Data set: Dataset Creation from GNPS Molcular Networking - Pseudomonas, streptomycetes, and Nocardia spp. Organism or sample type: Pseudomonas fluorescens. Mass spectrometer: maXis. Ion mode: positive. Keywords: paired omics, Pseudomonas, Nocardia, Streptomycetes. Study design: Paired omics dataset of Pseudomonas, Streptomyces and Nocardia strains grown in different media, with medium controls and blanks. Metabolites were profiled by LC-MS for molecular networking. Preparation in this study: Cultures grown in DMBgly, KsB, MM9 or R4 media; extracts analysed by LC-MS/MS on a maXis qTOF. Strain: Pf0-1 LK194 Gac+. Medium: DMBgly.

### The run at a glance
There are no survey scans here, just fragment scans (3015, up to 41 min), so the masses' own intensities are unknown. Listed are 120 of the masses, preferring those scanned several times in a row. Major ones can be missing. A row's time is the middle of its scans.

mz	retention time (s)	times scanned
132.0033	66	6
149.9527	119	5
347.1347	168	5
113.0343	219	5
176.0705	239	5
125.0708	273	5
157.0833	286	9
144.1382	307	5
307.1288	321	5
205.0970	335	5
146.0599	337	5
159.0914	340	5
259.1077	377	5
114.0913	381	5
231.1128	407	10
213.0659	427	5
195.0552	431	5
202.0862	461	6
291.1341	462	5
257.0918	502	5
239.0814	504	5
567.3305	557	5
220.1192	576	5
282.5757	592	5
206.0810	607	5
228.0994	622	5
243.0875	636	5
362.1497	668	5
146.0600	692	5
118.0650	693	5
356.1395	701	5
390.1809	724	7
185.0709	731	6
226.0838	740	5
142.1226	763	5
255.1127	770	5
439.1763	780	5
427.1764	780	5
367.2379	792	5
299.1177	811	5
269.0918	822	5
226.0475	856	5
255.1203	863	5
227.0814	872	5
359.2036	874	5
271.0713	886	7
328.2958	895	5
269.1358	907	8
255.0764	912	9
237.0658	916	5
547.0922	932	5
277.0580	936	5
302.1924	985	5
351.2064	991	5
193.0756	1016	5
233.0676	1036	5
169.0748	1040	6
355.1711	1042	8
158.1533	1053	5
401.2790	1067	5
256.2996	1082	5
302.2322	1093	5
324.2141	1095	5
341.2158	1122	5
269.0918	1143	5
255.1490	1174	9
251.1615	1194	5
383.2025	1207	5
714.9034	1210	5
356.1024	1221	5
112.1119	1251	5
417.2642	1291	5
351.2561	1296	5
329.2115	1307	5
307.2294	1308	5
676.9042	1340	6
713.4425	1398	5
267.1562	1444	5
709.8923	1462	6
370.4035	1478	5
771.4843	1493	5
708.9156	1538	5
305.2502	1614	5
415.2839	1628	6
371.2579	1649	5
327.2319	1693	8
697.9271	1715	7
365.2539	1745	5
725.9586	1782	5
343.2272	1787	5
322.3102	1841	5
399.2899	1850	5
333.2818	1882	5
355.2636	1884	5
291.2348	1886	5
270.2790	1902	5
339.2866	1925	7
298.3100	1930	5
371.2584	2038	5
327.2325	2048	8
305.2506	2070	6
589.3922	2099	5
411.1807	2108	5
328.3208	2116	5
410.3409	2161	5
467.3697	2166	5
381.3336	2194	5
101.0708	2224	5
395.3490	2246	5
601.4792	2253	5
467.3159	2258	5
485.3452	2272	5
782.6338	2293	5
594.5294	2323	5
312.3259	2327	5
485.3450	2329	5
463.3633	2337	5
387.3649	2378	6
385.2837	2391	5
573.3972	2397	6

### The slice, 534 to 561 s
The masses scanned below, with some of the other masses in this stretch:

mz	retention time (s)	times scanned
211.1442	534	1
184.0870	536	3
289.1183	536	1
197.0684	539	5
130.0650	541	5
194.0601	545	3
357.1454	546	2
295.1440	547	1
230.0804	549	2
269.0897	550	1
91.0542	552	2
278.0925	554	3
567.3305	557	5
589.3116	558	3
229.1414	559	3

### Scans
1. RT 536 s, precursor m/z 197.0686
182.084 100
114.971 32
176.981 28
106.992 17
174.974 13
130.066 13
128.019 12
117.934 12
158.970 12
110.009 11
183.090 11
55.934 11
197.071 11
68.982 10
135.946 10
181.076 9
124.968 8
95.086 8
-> Small ions: 130.066 C9H8N+.

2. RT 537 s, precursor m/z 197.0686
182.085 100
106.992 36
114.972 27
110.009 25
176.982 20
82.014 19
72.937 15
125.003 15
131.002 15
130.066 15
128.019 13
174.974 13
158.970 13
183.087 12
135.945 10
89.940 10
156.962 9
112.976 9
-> Small ions: 130.066 C9H8N+.

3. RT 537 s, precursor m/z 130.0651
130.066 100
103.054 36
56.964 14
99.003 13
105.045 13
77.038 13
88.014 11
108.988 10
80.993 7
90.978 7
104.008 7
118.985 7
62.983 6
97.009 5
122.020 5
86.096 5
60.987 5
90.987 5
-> Tentative composition C9H8N+. This scan alone may not settle the call.

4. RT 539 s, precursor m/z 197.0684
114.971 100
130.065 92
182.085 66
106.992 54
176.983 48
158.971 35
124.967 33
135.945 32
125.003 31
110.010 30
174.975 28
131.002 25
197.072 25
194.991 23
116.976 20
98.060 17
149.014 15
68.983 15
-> Small ions: 130.065 C9H8N+. Often a marker: 130.065 (indole methylene); isomers are possible.

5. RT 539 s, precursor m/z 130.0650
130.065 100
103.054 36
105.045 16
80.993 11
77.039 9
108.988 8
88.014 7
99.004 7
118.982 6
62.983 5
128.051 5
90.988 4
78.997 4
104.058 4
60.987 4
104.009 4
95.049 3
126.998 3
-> Ion formula C9H8N+; adduct and structure open.

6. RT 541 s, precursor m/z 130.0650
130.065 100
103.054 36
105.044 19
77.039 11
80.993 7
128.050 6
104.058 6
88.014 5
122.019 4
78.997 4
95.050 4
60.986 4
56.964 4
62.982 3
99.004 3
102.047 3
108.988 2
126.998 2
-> Ion formula C9H8N+; adduct and structure open.

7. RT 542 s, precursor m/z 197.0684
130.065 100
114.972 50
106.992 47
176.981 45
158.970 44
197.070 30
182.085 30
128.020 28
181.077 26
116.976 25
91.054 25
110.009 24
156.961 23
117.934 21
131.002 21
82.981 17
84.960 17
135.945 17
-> Small ions: 130.065 C9H8N+, 91.054 C7H7+. Often a marker: 130.065 (indole methylene), 91.054 (benzyl or tropylium); isomers are possible.

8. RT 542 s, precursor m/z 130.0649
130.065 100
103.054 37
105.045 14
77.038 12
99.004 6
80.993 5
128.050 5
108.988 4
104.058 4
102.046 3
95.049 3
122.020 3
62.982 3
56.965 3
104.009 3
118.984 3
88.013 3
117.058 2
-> Ion formula C9H8N+; adduct and structure open.
Peak assignments: m/z 130.065 C9H8N+ (precursor); m/z 103.054 C8H7+ loss of HCN; m/z 77.038 C6H5+ loss of C3H3N

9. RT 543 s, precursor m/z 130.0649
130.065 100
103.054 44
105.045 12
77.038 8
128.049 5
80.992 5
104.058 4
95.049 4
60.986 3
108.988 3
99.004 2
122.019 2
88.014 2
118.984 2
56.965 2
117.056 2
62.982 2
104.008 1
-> Ion formula C9H8N+; adduct and structure open.
Peak assignments: m/z 130.065 C9H8N+ (precursor); m/z 103.054 C8H7+ loss of HCN; m/z 77.038 C6H5+ loss of C3H3N

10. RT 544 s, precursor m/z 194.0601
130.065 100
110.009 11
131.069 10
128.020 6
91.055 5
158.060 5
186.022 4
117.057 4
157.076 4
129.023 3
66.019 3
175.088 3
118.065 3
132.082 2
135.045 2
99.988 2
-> Small ions: 130.065 C9H8N+. Often a marker: 130.065 (indole methylene); isomers are possible. Formula candidates: C13H8NO+ 0.85. Top candidate: [M+H]+ of C13H7NO.

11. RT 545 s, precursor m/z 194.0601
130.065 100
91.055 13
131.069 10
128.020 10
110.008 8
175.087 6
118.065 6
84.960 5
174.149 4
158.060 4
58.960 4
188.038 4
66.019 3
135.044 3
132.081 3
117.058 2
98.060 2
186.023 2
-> Small ions: 130.065 C9H8N+, 118.065 C8H8N+. Often a marker: 130.065 (indole methylene); isomers are possible. Formula candidates: C13H8NO+ 0.90. Top candidate: [M+H]+ of C13H7NO.

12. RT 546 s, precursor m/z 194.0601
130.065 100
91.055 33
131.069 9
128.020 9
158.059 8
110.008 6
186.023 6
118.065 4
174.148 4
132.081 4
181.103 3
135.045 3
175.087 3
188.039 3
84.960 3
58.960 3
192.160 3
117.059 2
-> Tentative composition C8H13NNaOS+. This ion alone may not settle the call.

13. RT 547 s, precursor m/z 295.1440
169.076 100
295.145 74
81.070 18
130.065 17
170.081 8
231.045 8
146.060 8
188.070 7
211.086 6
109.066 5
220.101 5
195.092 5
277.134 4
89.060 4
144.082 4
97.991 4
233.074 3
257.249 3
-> C18H19N2O2+; most likely C18H18N2O2 as [M+H]+. No structure assigned.
Peak assignments: m/z 295.145 C18H19N2O2+ (precursor); m/z 195.092 C13H11N2+ loss of C5H8O2; m/z 169.076 C11H9N2+ loss of C7H10O2; m/z 146.060 C9H8NO+ loss of C9H11NO; m/z 130.065 C9H8N+ loss of C9H11NO2; m/z 109.066 C7H9O+ loss of C11H10N2O; m/z 81.070 C6H9+

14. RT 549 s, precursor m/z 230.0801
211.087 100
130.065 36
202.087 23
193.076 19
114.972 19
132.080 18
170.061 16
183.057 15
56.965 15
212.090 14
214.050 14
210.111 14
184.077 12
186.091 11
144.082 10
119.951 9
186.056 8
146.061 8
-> Tentative composition C13H12NO3+. The call may need more than this one scan. Some main peaks are unassigned, so the spectrum may be mixed.

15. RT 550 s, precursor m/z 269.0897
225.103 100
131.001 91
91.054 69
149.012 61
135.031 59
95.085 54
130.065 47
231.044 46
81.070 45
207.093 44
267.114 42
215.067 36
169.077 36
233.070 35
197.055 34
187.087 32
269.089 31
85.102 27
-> Neutral losses: 2 H2O to 233.070. Small ions: 130.065 C9H8N+, 95.085 C7H11+, 91.054 C7H7+, 81.070 C6H9+. Often a marker: 130.065 (indole methylene), 91.054 (benzyl or tropylium); isomers are possible.

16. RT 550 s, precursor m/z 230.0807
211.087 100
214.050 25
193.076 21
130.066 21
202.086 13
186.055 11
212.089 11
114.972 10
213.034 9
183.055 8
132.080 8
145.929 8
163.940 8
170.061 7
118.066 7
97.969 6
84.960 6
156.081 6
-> Tentative composition C13H12NO3+. The call may need more than this one scan. Some main peaks are unassigned, so the spectrum may be mixed.

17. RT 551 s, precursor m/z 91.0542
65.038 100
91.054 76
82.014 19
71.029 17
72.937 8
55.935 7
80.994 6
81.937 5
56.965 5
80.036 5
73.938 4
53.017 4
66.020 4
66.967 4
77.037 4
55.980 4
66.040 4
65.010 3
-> Tentative composition C7H7+. May be an in-source fragment.
Peak assignments: m/z 91.054 C7H7+ (precursor); m/z 65.038 C5H5+ loss of C2H2

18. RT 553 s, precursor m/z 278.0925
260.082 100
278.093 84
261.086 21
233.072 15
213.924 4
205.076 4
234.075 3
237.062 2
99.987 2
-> Likely Indirubin-3'-monoxime, O=Nc1c(-c2c(O)[nH]c3ccccc23)[nH]c2ccccc12 (C16H11N3O2, [M+H]+). Likely class: Indoles and derivatives.
Ranked candidates for C16H11N3O2 [M+H]+: Indirubin-3'-monoxime, O=Nc1c(-c2c(O)[nH]c3ccccc23)[nH]c2ccccc12 (75%); 3-(5-amino-2-hydroxy-1H-indol-3-yl)indol-2-one, Nc1ccc2[nH]c(O)c(C3=c4ccccc4=NC3=O)c2c1 (8%); other (17%)
Peak assignments: m/z 278.093 C16H12N3O2+ (precursor); m/z 260.082 C16H10N3O+ loss of H2O; m/z 233.072 C15H9N2O+ loss of CH3NO

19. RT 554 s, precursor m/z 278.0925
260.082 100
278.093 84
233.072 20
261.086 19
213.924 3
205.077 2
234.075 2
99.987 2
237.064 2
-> Likely Indirubin-3'-monoxime, O=Nc1c(-c2c(O)[nH]c3ccccc23)[nH]c2ccccc12 (C16H11N3O2, [M+H]+).
Ranked candidates for C16H11N3O2 [M+H]+: Indirubin-3'-monoxime, O=Nc1c(-c2c(O)[nH]c3ccccc23)[nH]c2ccccc12 (74%); 3-(5-amino-2-hydroxy-1H-indol-3-yl)indol-2-one, Nc1ccc2[nH]c(O)c(C3=c4ccccc4=NC3=O)c2c1 (8%); other (18%)
Peak assignments: m/z 278.093 C16H12N3O2+ (precursor); m/z 260.082 C16H10N3O+ loss of H2O; m/z 233.072 C15H9N2O+ loss of CH3NO

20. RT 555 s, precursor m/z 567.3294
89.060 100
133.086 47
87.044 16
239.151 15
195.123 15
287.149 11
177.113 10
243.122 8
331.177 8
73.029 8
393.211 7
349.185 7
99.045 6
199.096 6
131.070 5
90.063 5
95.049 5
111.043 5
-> Small ions: 133.086 C6H13O3+, 99.045 C5H7O2+, 95.049 C6H7O+, 89.060 C4H9O2+, 87.044 C4H7O2+, 73.029 C3H5O2+. Often a marker: 133.086 (polyethylene glycol unit), 89.060 (polyethylene glycol unit); isomers are possible.

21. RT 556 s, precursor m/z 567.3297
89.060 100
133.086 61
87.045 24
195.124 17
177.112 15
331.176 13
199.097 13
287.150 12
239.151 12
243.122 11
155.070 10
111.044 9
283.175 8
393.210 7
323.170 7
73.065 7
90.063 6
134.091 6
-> Small ions: 133.086 C6H13O3+, 89.060 C4H9O2+, 87.045 C4H7O2+. Often a marker: 133.086 (polyethylene glycol unit), 89.060 (polyethylene glycol unit); isomers are possible.

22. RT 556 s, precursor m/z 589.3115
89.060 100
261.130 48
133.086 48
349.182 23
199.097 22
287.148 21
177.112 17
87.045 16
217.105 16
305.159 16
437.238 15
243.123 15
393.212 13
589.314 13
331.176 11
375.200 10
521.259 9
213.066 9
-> Small ions: 89.060 C4H9O2+, 87.045 C4H7O2+. Often a marker: 89.060 (polyethylene glycol unit); isomers are possible.

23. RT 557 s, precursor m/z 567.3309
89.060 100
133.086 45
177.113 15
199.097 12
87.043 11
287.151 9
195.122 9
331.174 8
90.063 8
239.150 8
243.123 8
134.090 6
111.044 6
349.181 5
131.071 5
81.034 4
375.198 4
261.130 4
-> Small ions: 133.086 C6H13O3+, 111.044 C6H7O2+, 89.060 C4H9O2+, 87.043 C4H7O2+. Often a marker: 133.086 (polyethylene glycol unit), 89.060 (polyethylene glycol unit); isomers are possible.

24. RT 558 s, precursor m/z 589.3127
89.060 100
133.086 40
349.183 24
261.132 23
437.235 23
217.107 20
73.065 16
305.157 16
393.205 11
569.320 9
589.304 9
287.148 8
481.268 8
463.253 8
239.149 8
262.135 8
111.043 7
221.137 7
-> Small ions: 133.086 C6H13O3+, 89.060 C4H9O2+, 73.065 C4H9O+. Often a marker: 133.086 (polyethylene glycol unit), 89.060 (polyethylene glycol unit); isomers are possible.

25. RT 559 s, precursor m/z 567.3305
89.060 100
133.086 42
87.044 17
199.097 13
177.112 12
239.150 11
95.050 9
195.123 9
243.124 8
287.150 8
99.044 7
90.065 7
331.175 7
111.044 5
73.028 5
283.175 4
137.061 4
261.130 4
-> Formula candidates: C34H47O7+ 0.77. Under C34H47O7+: assigned ions: 331.175 C16H27O7+, 287.150 C14H23O6+, 283.175 C12H27O7+, 243.124 C12H19O5+, 239.150 C10H23O6+, 199.097 C10H15O4+, 195.123 C8H19O5+, 111.044 C6H7O2+, 99.044 C5H7O2+, 95.050 C6H7O+, 87.044 C4H7O2+, 73.028 C3H5O2+.

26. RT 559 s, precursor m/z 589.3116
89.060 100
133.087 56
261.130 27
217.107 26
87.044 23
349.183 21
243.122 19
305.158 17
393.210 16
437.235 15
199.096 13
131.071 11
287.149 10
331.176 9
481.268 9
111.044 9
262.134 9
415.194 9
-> Small ions: 133.087 C6H13O3+, 131.071 C6H11O3+, 89.060 C4H9O2+, 87.044 C4H7O2+. Often a marker: 133.087 (polyethylene glycol unit), 89.060 (polyethylene glycol unit); isomers are possible.

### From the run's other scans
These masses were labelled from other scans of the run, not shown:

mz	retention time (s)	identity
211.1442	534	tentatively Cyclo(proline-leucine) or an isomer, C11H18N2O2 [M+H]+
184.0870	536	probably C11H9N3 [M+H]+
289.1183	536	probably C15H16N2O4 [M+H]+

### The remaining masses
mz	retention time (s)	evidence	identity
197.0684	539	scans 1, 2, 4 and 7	unknown
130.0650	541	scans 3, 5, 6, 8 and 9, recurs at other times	tentatively C9H8N+ (perhaps background, or a peak's tail)
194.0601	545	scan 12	tentatively C8H13NNaOS+
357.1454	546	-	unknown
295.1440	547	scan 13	probably C18H18N2O2 [M+H]+
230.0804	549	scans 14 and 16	tentatively C13H12NO3+ (the spectrum may be mixed)
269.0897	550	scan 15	unknown
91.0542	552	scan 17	tentatively C7H7+
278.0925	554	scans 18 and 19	likely Indirubin-3'-monoxime, C16H11N3O2 [M+H]+
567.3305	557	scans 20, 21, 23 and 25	unknown
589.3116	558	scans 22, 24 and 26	unknown
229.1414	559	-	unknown